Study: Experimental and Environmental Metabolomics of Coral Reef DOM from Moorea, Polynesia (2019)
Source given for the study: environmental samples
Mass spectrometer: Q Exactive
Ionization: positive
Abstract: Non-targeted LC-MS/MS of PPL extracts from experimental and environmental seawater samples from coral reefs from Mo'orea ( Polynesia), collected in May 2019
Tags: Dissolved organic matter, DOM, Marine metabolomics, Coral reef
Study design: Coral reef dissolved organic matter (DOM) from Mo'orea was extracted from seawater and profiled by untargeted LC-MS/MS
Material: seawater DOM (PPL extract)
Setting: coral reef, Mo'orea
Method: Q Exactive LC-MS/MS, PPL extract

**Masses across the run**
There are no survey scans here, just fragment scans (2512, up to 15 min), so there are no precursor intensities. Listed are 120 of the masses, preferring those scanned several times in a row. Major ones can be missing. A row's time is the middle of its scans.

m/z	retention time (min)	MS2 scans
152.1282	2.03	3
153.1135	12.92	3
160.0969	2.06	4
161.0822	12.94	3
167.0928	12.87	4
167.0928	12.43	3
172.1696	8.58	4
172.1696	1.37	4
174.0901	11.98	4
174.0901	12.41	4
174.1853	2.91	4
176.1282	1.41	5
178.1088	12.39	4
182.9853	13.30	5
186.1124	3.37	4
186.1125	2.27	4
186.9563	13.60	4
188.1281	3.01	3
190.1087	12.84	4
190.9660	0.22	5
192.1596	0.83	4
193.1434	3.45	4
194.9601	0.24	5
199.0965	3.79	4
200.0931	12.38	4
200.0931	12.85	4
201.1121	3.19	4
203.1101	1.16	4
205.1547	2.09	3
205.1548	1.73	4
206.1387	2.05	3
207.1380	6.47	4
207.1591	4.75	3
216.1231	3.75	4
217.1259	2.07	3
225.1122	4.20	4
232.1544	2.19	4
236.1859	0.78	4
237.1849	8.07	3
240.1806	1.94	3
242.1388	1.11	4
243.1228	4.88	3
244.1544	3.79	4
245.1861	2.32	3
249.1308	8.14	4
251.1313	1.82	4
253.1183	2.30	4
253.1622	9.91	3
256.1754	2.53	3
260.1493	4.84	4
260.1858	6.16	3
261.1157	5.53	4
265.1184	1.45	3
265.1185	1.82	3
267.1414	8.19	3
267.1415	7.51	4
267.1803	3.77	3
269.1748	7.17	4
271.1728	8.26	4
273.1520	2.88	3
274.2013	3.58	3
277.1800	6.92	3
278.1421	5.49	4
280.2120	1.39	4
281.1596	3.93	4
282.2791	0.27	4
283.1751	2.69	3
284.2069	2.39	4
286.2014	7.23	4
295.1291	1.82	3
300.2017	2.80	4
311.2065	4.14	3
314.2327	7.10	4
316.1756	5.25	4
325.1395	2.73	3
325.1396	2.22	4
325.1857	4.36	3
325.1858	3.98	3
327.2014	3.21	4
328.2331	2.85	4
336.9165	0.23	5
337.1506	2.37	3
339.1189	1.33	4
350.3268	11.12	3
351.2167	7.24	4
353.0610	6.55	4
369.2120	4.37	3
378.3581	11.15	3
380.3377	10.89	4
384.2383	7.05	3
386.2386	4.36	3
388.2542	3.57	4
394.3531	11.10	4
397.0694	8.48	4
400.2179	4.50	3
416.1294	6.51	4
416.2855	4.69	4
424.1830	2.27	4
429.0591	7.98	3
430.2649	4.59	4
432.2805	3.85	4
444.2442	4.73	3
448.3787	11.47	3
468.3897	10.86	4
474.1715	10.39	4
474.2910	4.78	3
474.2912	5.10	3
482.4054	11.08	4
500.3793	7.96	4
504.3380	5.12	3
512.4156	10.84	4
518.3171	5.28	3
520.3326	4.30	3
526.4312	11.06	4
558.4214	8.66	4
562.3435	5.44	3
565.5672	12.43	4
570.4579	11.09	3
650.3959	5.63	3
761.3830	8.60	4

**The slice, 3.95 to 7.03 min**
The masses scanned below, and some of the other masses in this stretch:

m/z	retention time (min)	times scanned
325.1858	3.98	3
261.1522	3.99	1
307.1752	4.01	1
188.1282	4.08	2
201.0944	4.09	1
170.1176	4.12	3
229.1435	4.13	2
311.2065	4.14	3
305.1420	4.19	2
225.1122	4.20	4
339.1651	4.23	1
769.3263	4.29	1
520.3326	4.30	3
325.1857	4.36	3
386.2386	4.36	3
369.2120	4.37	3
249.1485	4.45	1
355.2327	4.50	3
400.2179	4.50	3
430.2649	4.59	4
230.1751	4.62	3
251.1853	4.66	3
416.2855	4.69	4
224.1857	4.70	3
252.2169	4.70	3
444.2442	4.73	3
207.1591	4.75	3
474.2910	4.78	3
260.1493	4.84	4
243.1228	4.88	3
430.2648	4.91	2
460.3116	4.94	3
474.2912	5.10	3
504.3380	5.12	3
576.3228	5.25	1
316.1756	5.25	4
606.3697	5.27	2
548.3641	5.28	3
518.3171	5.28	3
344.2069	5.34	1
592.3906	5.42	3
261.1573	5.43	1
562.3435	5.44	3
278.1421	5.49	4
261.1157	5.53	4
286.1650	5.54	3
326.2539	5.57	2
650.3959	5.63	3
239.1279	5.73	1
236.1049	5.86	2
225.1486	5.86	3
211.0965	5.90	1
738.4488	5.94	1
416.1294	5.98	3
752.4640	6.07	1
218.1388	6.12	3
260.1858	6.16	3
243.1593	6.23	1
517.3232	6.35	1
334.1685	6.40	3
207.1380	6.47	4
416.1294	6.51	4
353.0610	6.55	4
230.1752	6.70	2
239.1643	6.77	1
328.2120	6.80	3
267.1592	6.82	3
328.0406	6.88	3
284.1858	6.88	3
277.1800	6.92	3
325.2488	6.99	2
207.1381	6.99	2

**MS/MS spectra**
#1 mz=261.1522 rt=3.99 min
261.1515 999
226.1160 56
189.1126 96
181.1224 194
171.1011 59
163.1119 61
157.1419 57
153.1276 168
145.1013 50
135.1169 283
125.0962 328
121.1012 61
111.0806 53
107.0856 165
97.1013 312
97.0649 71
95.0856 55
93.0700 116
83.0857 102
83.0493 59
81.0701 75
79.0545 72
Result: Candidate ion formulas, none certain: C13H25O3S+, score 0.65. Under C13H25O3S+: assigned product ions: 181.1224 C11H17O2+, 171.1011 C9H15O3+, 163.1119 C11H15O+, 153.1276 C10H17O+, 145.1013 C11H13+, 135.1169 C10H15+, 125.0962 C8H13O+, 121.1012 C9H13+, 111.0806 C7H11O+, 107.0856 C8H11+, 97.1013 C7H13+, 97.0649 C6H9O+, 95.0856 C7H11+, 93.0700 C7H9+, 83.0857 C6H11+, 83.0493 C5H7O+, 81.0701 C6H9+, 79.0545 C6H7+.

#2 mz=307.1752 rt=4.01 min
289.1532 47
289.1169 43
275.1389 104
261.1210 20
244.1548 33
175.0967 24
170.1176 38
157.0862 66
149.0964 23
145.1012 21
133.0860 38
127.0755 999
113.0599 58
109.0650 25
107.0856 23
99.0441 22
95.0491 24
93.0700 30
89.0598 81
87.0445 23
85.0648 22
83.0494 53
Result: Tentative composition C14H27O7+.
Peak assignments: 157.0862 C8H13O3+ | 127.0755 C7H11O2+ | 113.0599 C6H9O2+ | 89.0598 C4H9O2+ | 83.0494 C5H7O+

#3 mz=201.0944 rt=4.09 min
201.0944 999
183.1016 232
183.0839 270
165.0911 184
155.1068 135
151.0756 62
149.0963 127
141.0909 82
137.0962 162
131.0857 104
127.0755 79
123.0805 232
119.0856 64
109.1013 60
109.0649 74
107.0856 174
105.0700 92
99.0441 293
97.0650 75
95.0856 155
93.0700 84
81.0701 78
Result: C10H17O2S+; most likely C10H16O2S as [M+H]+. No structure assigned.
Peak assignments: 201.0944 precursor | 183.0839 C10H15OS+ | 165.0911 C10H13O2+ | 155.1068 C9H15O2+ | 151.0756 C9H11O2+ | 149.0963 C10H13O+ | 141.0909 C8H13O2+ | 137.0962 C9H13O+ | 131.0857 C10H11+ | 127.0755 C7H11O2+ | 123.0805 C8H11O+ | 119.0856 C9H11+ | 109.1013 C8H13+ | 109.0649 C7H9O+ | 107.0856 C8H11+ | 105.0700 C8H9+ | 99.0441 C5H7O2+ | 97.0650 C6H9O+ | 95.0856 C7H11+ | 93.0700 C7H9+ | 81.0701 C6H9+

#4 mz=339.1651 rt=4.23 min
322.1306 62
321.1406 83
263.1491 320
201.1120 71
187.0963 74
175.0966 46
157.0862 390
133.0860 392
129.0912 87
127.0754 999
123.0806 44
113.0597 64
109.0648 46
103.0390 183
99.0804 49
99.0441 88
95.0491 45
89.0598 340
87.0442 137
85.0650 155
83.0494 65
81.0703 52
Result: Tentative composition C14H27O9+.
Peak assignments: 263.1491 C12H23O6+ | 201.1120 C10H17O4+ | 187.0963 C9H15O4+ | 175.0966 C8H15O4+ | 157.0862 C8H13O3+ | 133.0860 C6H13O3+ | 129.0912 C7H13O2+ | 127.0754 C7H11O2+ | 123.0806 C8H11O+ | 113.0597 C6H9O2+ | 109.0648 C7H9O+ | 103.0390 C4H7O3+ | 99.0804 C6H11O+ | 99.0441 C5H7O2+ | 95.0491 C6H7O+ | 89.0598 C4H9O2+ | 87.0442 C4H7O2+ | 85.0650 C5H9O+ | 83.0494 C5H7O+ | 81.0703 C6H9+

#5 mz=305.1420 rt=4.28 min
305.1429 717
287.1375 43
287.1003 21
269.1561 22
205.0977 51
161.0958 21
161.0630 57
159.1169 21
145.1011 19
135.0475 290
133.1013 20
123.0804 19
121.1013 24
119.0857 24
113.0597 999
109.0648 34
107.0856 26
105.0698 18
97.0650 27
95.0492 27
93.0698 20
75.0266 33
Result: Tentative composition C14H25O5S+.
Peak assignments: 305.1429 precursor | 161.0630 C7H13O2S+ | 135.0475 C5H11O2S+ | 113.0597 C6H9O2+

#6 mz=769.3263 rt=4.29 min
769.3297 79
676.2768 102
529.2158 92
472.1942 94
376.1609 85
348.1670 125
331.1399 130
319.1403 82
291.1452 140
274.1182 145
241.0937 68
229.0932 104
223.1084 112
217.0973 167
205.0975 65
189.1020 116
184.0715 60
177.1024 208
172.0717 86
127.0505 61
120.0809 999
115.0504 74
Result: Small ions: 172.0717 C6H10N3O3+, 127.0505 C5H7N2O2+, 120.0809 C8H10N+, 115.0504 C4H7N2O2+.

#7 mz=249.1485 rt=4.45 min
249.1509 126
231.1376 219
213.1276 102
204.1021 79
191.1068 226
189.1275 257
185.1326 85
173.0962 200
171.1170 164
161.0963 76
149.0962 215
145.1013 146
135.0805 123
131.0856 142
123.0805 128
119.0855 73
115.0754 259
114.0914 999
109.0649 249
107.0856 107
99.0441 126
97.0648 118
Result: Composition C15H21O3+; not identified further.
Peak assignments: 249.1509 precursor | 231.1376 C15H19O2+ | 213.1276 C15H17O+ | 191.1068 C12H15O2+ | 189.1275 C13H17O+ | 185.1326 C14H17+ | 173.0962 C12H13O+ | 171.1170 C13H15+ | 161.0963 C11H13O+ | 149.0962 C10H13O+ | 145.1013 C11H13+ | 135.0805 C9H11O+ | 131.0856 C10H11+ | 123.0805 C8H11O+ | 119.0855 C9H11+ | 115.0754 C6H11O2+ | 109.0649 C7H9O+ | 107.0856 C8H11+ | 99.0441 C5H7O2+ | 97.0648 C6H9O+

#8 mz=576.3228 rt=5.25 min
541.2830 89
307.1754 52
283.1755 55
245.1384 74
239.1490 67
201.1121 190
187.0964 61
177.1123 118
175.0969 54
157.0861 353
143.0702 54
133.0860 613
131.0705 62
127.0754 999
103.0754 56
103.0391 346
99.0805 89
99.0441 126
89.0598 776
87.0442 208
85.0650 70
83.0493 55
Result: C24H50NO14+; most likely C24H46O14 as [M+NH4]+. No structure assigned. A better scan would help confirm this.
Peak assignments: 307.1754 C14H27O7+ | 283.1755 C12H27O7+ | 245.1384 C12H21O5+ | 239.1490 C10H23O6+ | 201.1121 C10H17O4+ | 187.0964 C9H15O4+ | 177.1123 C8H17O4+ | 175.0969 C8H15O4+ | 157.0861 C8H13O3+ | 143.0702 C7H11O3+ | 133.0860 C6H13O3+ | 131.0705 C6H11O3+ | 127.0754 C7H11O2+ | 103.0754 C5H11O2+ | 103.0391 C4H7O3+ | 99.0805 C6H11O+ | 99.0441 C5H7O2+ | 89.0598 C4H9O2+ | 87.0442 C4H7O2+ | 85.0650 C5H9O+ | 83.0493 C5H7O+

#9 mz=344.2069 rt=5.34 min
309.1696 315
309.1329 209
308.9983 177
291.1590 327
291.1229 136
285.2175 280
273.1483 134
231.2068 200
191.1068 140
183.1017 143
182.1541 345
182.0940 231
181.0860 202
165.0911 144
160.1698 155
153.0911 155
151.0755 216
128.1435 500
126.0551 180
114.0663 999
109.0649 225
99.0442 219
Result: Composition C17H30NO6+; not identified further. A better scan would help confirm this.
Peak assignments: 309.1696 C17H25O5+ | 291.1590 C17H23O4+ | 273.1483 C17H21O3+ | 183.1017 C10H15O3+ | 182.1541 C11H20NO+ | 182.0940 C10H14O3+• | 181.0860 C10H13O3+ | 165.0911 C10H13O2+ | 160.1698 C9H22NO+ | 153.0911 C9H13O2+ | 151.0755 C9H11O2+ | 128.1435 C8H18N+ | 126.0551 C6H8NO2+ | 109.0649 C7H9O+ | 99.0442 C5H7O2+

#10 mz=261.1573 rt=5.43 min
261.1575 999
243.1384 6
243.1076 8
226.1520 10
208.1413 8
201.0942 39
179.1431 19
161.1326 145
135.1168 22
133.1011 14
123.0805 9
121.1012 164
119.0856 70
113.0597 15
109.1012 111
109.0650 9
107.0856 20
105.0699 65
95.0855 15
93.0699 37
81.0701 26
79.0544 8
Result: Small ions: 161.1326 C12H17+, 135.1168 C10H15+, 133.1011 C10H13+, 123.0805 C8H11O+, 121.1012 C9H13+, 119.0856 C9H11+, 113.0597 C6H9O2+, 109.1012 C8H13+, 109.0650 C7H9O+, 107.0856 C8H11+, 105.0699 C8H9+, 95.0855 C7H11+, 93.0699 C7H9+, 81.0701 C6H9+.

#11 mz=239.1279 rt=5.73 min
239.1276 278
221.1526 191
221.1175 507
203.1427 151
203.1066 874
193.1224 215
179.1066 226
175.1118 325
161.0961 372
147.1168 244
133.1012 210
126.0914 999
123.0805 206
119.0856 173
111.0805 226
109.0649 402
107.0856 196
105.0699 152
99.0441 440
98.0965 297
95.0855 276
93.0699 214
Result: Composition C13H19O4+; not identified further.
Peak assignments: 239.1276 precursor | 221.1175 C13H17O3+ | 203.1066 C13H15O2+ | 193.1224 C12H17O2+ | 179.1066 C11H15O2+ | 175.1118 C12H15O+ | 161.0961 C11H13O+ | 147.1168 C11H15+ | 133.1012 C10H13+ | 123.0805 C8H11O+ | 119.0856 C9H11+ | 111.0805 C7H11O+ | 109.0649 C7H9O+ | 107.0856 C8H11+ | 105.0699 C8H9+ | 99.0441 C5H7O2+ | 95.0855 C7H11+ | 93.0699 C7H9+

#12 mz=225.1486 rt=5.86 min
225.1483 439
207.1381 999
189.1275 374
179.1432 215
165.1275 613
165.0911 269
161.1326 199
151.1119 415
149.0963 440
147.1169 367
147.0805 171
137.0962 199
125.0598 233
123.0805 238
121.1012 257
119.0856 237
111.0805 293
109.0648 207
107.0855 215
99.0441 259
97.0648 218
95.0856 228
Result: C13H21O3+; most likely C13H20O3 as [M+H]+. No structure assigned. A better scan would help confirm this.
Peak assignments: 225.1483 precursor | 207.1381 C13H19O2+ | 189.1275 C13H17O+ | 179.1432 C12H19O+ | 165.1275 C11H17O+ | 165.0911 C10H13O2+ | 161.1326 C12H17+ | 151.1119 C10H15O+ | 149.0963 C10H13O+ | 147.1169 C11H15+ | 147.0805 C10H11O+ | 137.0962 C9H13O+ | 125.0598 C7H9O2+ | 123.0805 C8H11O+ | 121.1012 C9H13+ | 119.0856 C9H11+ | 111.0805 C7H11O+ | 109.0648 C7H9O+ | 107.0855 C8H11+ | 99.0441 C5H7O2+ | 97.0648 C6H9O+ | 95.0856 C7H11+

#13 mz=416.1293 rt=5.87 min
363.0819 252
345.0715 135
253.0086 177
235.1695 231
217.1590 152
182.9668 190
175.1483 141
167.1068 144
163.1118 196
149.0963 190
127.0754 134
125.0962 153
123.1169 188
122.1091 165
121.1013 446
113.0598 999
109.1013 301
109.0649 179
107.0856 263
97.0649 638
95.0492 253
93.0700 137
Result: Small ions: 167.1068 C10H15O2+, 163.1118 C11H15O+, 149.0963 C10H13O+, 127.0754 C7H11O2+, 125.0962 C8H13O+, 123.1169 C9H15+, 121.1013 C9H13+, 113.0598 C6H9O2+, 109.1013 C8H13+, 109.0649 C7H9O+, 107.0856 C8H11+, 97.0649 C6H9O+, 95.0492 C6H7O+, 93.0700 C7H9+. Candidate ion formulas, none certain: C12H28NNaO11P+, score 0.09.

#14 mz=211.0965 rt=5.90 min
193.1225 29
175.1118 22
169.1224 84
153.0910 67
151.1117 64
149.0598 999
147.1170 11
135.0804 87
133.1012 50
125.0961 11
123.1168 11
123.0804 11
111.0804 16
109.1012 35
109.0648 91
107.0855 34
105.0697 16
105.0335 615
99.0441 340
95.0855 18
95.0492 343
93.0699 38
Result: Tentatively 2-(2-Hydroxyethoxy)ethyl benzoate, O=C(OCCOCCO)c1ccccc1 or a related isomer (C11H14O4, [M+H]+).
Structure candidates for C11H14O4 [M+H]+, most likely first: 2-(2-Hydroxyethoxy)ethyl benzoate, O=C(OCCOCCO)c1ccccc1, p=0.34 | something else, p=0.66
Peak assignments: 153.0910 C9H13O2+ | 149.0598 C9H9O2+ | 135.0804 C9H11O+ | 133.1012 C10H13+ | 109.0648 C7H9O+ | 105.0335 C7H5O+ | 99.0441 C5H7O2+ | 95.0492 C6H7O+

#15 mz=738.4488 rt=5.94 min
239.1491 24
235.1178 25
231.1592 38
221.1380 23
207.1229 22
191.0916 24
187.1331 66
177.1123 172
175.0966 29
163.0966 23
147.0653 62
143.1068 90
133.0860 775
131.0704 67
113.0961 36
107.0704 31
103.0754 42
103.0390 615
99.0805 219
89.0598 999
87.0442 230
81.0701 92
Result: C32H68NO17+; most likely C32H64O17 as [M+NH4]+. No structure assigned.
Structure candidates for C32H64O17 [M+NH4]+, most likely first: CC(C)(C)OC(=O)COCCOCCOCCOCCOCCOCCOCCOCCOCCOCCOCCOCCOCCOO (in silico), p=0.07 | CC(=O)OCCOCCOCCOCCOCCOCCOCCOCCOCCOCCOCCOCCOCCOCCOCCO, p=0.04 | something else, p=0.89
Peak assignments: 187.1331 C10H19O3+ | 177.1123 C8H17O4+ | 147.0653 C6H11O4+ | 143.1068 C8H15O2+ | 133.0860 C6H13O3+ | 131.0704 C6H11O3+ | 103.0754 C5H11O2+ | 103.0390 C4H7O3+ | 99.0805 C6H11O+ | 89.0598 C4H9O2+ | 87.0442 C4H7O2+ | 81.0701 C6H9+

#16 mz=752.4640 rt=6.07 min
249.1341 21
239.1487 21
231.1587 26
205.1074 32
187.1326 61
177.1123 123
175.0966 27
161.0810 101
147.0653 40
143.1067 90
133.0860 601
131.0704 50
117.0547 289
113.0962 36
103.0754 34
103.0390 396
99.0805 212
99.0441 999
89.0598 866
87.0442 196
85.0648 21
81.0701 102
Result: C33H70NO17+; most likely C33H66O17 as [M+NH4]+. No structure assigned.
Peak assignments: 187.1326 C10H19O3+ | 177.1123 C8H17O4+ | 161.0810 C7H13O4+ | 147.0653 C6H11O4+ | 143.1067 C8H15O2+ | 133.0860 C6H13O3+ | 131.0704 C6H11O3+ | 117.0547 C5H9O3+ | 103.0390 C4H7O3+ | 99.0805 C6H11O+ | 99.0441 C5H7O2+ | 89.0598 C4H9O2+ | 87.0442 C4H7O2+ | 81.0701 C6H9+

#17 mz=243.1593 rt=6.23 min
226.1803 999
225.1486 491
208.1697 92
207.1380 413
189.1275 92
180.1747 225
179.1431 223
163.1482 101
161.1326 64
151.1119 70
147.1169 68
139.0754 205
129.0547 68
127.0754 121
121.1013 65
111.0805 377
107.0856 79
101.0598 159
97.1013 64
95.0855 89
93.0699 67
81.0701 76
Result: C13H23O4+; most likely C13H22O4 as [M+H]+. No structure assigned.
Peak assignments: 225.1486 C13H21O3+ | 207.1380 C13H19O2+ | 189.1275 C13H17O+ | 179.1431 C12H19O+ | 163.1482 C12H19+ | 161.1326 C12H17+ | 151.1119 C10H15O+ | 147.1169 C11H15+ | 139.0754 C8H11O2+ | 129.0547 C6H9O3+ | 127.0754 C7H11O2+ | 121.1013 C9H13+ | 111.0805 C7H11O+ | 107.0856 C8H11+ | 101.0598 C5H9O2+ | 97.1013 C7H13+ | 95.0855 C7H11+ | 93.0699 C7H9+ | 81.0701 C6H9+

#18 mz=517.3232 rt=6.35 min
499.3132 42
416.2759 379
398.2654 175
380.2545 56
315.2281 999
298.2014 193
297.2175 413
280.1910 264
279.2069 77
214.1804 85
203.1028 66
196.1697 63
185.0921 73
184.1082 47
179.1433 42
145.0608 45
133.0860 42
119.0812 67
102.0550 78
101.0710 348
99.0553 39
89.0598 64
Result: C24H45N4O8+; most likely C24H44N4O8 as [M+H]+. No structure assigned.
Peak assignments: 499.3132 C24H43N4O7+ | 416.2759 C20H38N3O6+ | 398.2654 C20H36N3O5+ | 380.2545 C20H34N3O4+ | 315.2281 C16H31N2O4+ | 298.2014 C16H28NO4+ | 297.2175 C16H29N2O3+ | 280.1910 C16H26NO3+ | 279.2069 C16H27N2O2+ | 214.1804 C12H24NO2+ | 203.1028 C8H15N2O4+ | 196.1697 C12H22NO+ | 185.0921 C8H13N2O3+ | 184.1082 C8H14N3O2+ | 179.1433 C12H19O+ | 145.0608 C5H9N2O3+ | 133.0860 C6H13O3+ | 119.0812 C4H11N2O2+ | 102.0550 C4H8NO2+ | 101.0710 C4H9N2O+ | 89.0598 C4H9O2+

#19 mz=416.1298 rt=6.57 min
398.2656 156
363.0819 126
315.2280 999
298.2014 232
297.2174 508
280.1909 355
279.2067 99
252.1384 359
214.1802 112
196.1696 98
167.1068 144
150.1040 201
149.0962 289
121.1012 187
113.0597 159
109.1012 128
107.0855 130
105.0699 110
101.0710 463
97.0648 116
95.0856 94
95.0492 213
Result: Small ions: 167.1068 C10H15O2+, 149.0962 C10H13O+, 121.1012 C9H13+, 113.0597 C6H9O2+, 109.1012 C8H13+, 107.0855 C8H11+, 105.0699 C8H9+, 101.0710 C4H9N2O+, 97.0648 C6H9O+, 95.0856 C7H11+, 95.0492 C6H7O+.

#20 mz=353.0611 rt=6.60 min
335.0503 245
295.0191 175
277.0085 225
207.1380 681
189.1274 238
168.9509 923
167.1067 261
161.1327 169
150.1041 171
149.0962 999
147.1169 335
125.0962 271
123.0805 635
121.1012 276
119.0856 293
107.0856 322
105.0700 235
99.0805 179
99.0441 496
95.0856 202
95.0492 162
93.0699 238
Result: Neutral losses: H2O to 335.0503. Small ions: 149.0962 C10H13O+, 147.1169 C11H15+, 125.0962 C8H13O+, 123.0805 C8H11O+, 121.1012 C9H13+, 119.0856 C9H11+, 107.0856 C8H11+, 105.0700 C8H9+, 99.0805 C6H11O+, 99.0441 C5H7O2+, 95.0856 C7H11+, 95.0492 C6H7O+, 93.0699 C7H9+.

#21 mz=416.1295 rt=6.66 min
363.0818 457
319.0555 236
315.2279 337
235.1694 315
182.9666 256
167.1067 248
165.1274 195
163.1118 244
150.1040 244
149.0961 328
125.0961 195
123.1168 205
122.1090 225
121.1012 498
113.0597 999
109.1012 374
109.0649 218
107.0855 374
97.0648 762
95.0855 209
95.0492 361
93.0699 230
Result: Small ions: 167.1067 C10H15O2+, 165.1274 C11H17O+, 163.1118 C11H15O+, 149.0961 C10H13O+, 125.0961 C8H13O+, 123.1168 C9H15+, 121.1012 C9H13+, 113.0597 C6H9O2+, 109.1012 C8H13+, 109.0649 C7H9O+, 107.0855 C8H11+, 97.0648 C6H9O+, 95.0855 C7H11+, 95.0492 C6H7O+, 93.0699 C7H9+. Candidate ion formulas, none certain: C12H28NNaO11P+, score 0.09.

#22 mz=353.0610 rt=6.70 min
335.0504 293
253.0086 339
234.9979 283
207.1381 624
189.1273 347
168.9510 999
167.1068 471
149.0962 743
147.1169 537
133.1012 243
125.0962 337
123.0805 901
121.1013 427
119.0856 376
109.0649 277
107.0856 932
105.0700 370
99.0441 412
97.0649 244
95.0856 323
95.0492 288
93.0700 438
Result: Neutral losses: H2O to 335.0504. Small ions: 149.0962 C10H13O+, 147.1169 C11H15+, 133.1012 C10H13+, 125.0962 C8H13O+, 123.0805 C8H11O+, 121.1013 C9H13+, 119.0856 C9H11+, 109.0649 C7H9O+, 107.0856 C8H11+, 105.0700 C8H9+, 99.0441 C5H7O2+, 97.0649 C6H9O+, 95.0856 C7H11+, 95.0492 C6H7O+, 93.0700 C7H9+.

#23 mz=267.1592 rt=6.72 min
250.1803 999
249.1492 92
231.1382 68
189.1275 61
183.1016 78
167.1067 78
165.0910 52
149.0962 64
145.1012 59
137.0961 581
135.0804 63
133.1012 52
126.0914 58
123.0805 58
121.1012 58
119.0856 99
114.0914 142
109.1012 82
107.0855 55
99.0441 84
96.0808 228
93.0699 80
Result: C15H23O4+; most likely C15H22O4 as [M+H]+. No structure assigned. Much of the strong signal is not assigned to this ion.

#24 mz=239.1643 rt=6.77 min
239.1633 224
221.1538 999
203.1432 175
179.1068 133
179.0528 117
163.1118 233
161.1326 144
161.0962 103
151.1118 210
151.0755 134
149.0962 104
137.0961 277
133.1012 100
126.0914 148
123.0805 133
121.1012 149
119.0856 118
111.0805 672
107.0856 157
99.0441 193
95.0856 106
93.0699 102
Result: C14H23O3+; most likely C14H22O3 as [M+H]+. No structure assigned.
Peak assignments: 239.1633 precursor | 221.1538 C14H21O2+ | 203.1432 C14H19O+ | 179.1068 C11H15O2+ | 163.1118 C11H15O+ | 161.1326 C12H17+ | 161.0962 C11H13O+ | 151.1118 C10H15O+ | 151.0755 C9H11O2+ | 149.0962 C10H13O+ | 137.0961 C9H13O+ | 133.1012 C10H13+ | 123.0805 C8H11O+ | 121.1012 C9H13+ | 119.0856 C9H11+ | 111.0805 C7H11O+ | 107.0856 C8H11+ | 99.0441 C5H7O2+ | 95.0856 C7H11+ | 93.0699 C7H9+

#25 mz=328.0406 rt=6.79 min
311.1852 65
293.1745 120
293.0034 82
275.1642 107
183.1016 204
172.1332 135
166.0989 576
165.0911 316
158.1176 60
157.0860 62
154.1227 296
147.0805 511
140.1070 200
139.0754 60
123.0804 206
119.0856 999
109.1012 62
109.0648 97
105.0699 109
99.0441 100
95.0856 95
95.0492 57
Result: Small ions: 123.0804 C8H11O+, 119.0856 C9H11+, 109.1012 C8H13+, 109.0648 C7H9O+, 105.0699 C8H9+, 99.0441 C5H7O2+, 95.0856 C7H11+, 95.0492 C6H7O+. Candidate ion formulas, none certain: C14H15ClNO4S+, score 0.31.

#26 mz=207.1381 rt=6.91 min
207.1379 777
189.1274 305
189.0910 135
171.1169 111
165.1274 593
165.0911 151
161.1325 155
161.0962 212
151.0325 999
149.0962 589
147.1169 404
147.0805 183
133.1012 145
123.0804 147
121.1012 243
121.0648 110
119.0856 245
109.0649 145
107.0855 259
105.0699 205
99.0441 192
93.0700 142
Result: Composition C13H19O2+; not identified further.
Peak assignments: 207.1379 precursor | 189.1274 C13H17O+ | 171.1169 C13H15+ | 165.1274 C11H17O+ | 165.0911 C10H13O2+ | 161.1325 C12H17+ | 161.0962 C11H13O+ | 149.0962 C10H13O+ | 147.1169 C11H15+ | 147.0805 C10H11O+ | 133.1012 C10H13+ | 123.0804 C8H11O+ | 121.1012 C9H13+ | 121.0648 C8H9O+ | 119.0856 C9H11+ | 109.0649 C7H9O+ | 107.0855 C8H11+ | 105.0699 C8H9+ | 99.0441 C5H7O2+ | 93.0700 C7H9+

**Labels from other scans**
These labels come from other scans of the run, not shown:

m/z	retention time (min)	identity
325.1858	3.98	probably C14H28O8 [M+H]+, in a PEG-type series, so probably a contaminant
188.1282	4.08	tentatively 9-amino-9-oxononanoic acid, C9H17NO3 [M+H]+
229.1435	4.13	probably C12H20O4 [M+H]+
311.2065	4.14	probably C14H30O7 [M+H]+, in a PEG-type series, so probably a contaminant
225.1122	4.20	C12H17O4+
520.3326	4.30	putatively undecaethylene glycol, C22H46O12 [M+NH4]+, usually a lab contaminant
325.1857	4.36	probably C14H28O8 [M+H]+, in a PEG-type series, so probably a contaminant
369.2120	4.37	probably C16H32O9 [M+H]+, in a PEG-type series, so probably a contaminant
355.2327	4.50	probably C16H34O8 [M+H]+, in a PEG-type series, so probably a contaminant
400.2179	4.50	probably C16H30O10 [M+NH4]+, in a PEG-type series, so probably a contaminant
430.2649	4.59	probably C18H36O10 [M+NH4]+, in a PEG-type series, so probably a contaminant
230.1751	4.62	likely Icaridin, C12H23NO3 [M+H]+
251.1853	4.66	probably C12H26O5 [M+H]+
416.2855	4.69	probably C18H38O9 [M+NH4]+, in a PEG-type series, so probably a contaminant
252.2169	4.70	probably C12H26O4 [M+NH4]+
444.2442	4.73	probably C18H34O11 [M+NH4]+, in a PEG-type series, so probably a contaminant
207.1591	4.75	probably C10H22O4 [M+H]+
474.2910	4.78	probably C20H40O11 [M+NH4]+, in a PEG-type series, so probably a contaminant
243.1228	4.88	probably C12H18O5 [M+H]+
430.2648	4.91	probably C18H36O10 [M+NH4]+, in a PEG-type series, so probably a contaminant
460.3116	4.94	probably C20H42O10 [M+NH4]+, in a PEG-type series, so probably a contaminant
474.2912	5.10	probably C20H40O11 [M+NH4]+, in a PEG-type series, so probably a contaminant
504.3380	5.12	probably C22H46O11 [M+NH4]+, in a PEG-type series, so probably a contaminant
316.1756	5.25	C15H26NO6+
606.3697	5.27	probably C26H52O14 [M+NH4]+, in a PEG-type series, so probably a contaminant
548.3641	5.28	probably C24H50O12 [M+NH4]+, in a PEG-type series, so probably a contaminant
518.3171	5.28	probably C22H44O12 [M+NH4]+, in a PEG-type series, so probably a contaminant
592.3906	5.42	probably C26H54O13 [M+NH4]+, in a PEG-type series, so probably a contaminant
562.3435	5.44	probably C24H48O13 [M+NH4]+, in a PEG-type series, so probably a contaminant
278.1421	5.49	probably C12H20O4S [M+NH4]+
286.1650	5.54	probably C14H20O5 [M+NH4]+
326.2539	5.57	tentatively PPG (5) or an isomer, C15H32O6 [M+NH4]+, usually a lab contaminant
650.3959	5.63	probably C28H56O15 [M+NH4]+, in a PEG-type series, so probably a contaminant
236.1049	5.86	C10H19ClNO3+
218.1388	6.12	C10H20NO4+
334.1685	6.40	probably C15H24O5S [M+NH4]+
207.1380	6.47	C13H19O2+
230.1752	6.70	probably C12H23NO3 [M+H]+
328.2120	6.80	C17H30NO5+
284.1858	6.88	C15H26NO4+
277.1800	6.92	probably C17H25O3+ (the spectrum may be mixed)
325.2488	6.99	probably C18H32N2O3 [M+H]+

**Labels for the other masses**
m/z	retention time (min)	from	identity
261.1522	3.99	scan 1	no label
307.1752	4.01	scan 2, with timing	probably [M+H-H2O]+ of the molecule that gives 325.1858 (C14H28O8), in a PEG-type series, so probably a contaminant
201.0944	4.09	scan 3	probably C10H16O2S [M+H]+
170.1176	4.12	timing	probably [M+H-H2O]+ of the molecule that gives 188.1282 (tentatively 9-amino-9-oxononanoic acid)
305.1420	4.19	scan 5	tentatively C14H25O5S+
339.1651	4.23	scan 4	tentatively C14H27O9+
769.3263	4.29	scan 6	no label
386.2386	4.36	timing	probably [M+NH4]+ of the molecule that gives 369.2120 (C16H32O9), in a PEG-type series, so probably a contaminant
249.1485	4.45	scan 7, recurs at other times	C15H21O3+ (perhaps background, or a peak's tail)
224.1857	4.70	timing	probably [M+NH4]+ of the molecule that gives 207.1591 (C10H22O4)
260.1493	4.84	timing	probably [M+NH4]+ of the molecule that gives 243.1228 (C12H18O5)
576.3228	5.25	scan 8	probably C24H46O14 [M+NH4]+, in a PEG-type series, so probably a contaminant
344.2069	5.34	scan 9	probably C17H30NO6+
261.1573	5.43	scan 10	no label
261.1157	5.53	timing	probably [M+H]+ of the molecule that gives 278.1421 (C12H20O4S)
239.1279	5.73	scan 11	C13H19O4+
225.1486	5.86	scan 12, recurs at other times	probably C13H20O3 [M+H]+ (perhaps background, or a peak's tail)
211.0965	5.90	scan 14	tentatively 2-(2-Hydroxyethoxy)ethyl benzoate or an isomer, C11H14O4 [M+H]+, usually a lab contaminant
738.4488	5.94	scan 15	probably C32H64O17 [M+NH4]+, in a PEG-type series, so probably a contaminant
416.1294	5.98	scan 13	no label
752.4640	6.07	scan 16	probably C33H66O17 [M+NH4]+, in a PEG-type series, so probably a contaminant
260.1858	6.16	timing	probably [M+NH4]+ of the molecule that gives 243.1593 (C13H22O4)
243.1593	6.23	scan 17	probably C13H22O4 [M+H]+
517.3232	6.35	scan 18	probably C24H44N4O8 [M+H]+
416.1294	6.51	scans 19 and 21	no label
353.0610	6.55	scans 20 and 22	no label
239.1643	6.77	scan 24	probably C14H22O3 [M+H]+
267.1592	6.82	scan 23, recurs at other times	probably C15H22O4 [M+H]+ (the spectrum may be mixed) (perhaps background, or a peak's tail)
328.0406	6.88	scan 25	no label
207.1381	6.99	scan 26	C13H19O2+

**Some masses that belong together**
- At 3.98 min, 2 masses probably come from one molecule, C14H28O8, in a PEG-type series, so probably a contaminant: 325.1858 [M+H]+ and 307.1752 [M+H-H2O]+.
- At 4.08 min, 2 masses probably come from one molecule, tentatively 9-amino-9-oxononanoic acid (C9H17NO3): 188.1282 [M+H]+ and 170.1176 [M+H-H2O]+.
- At 4.37 min, 2 masses probably come from one molecule, C16H32O9, in a PEG-type series, so probably a contaminant: 369.2120 [M+H]+ and 386.2386 [M+NH4]+.
- At 4.75 min, 2 masses probably come from one molecule, C10H22O4: 207.1591 [M+H]+ and 224.1857 [M+NH4]+.
- At 4.88 min, 2 masses probably come from one molecule, C12H18O5: 243.1228 [M+H]+ and 260.1493 [M+NH4]+.
- At 5.49 min, 2 masses probably come from one molecule, C12H20O4S: 278.1421 [M+NH4]+ and 261.1157 [M+H]+.
- At 6.23 min, 2 masses probably come from one molecule, C13H22O4: 243.1593 [M+H]+ and 260.1858 [M+NH4]+.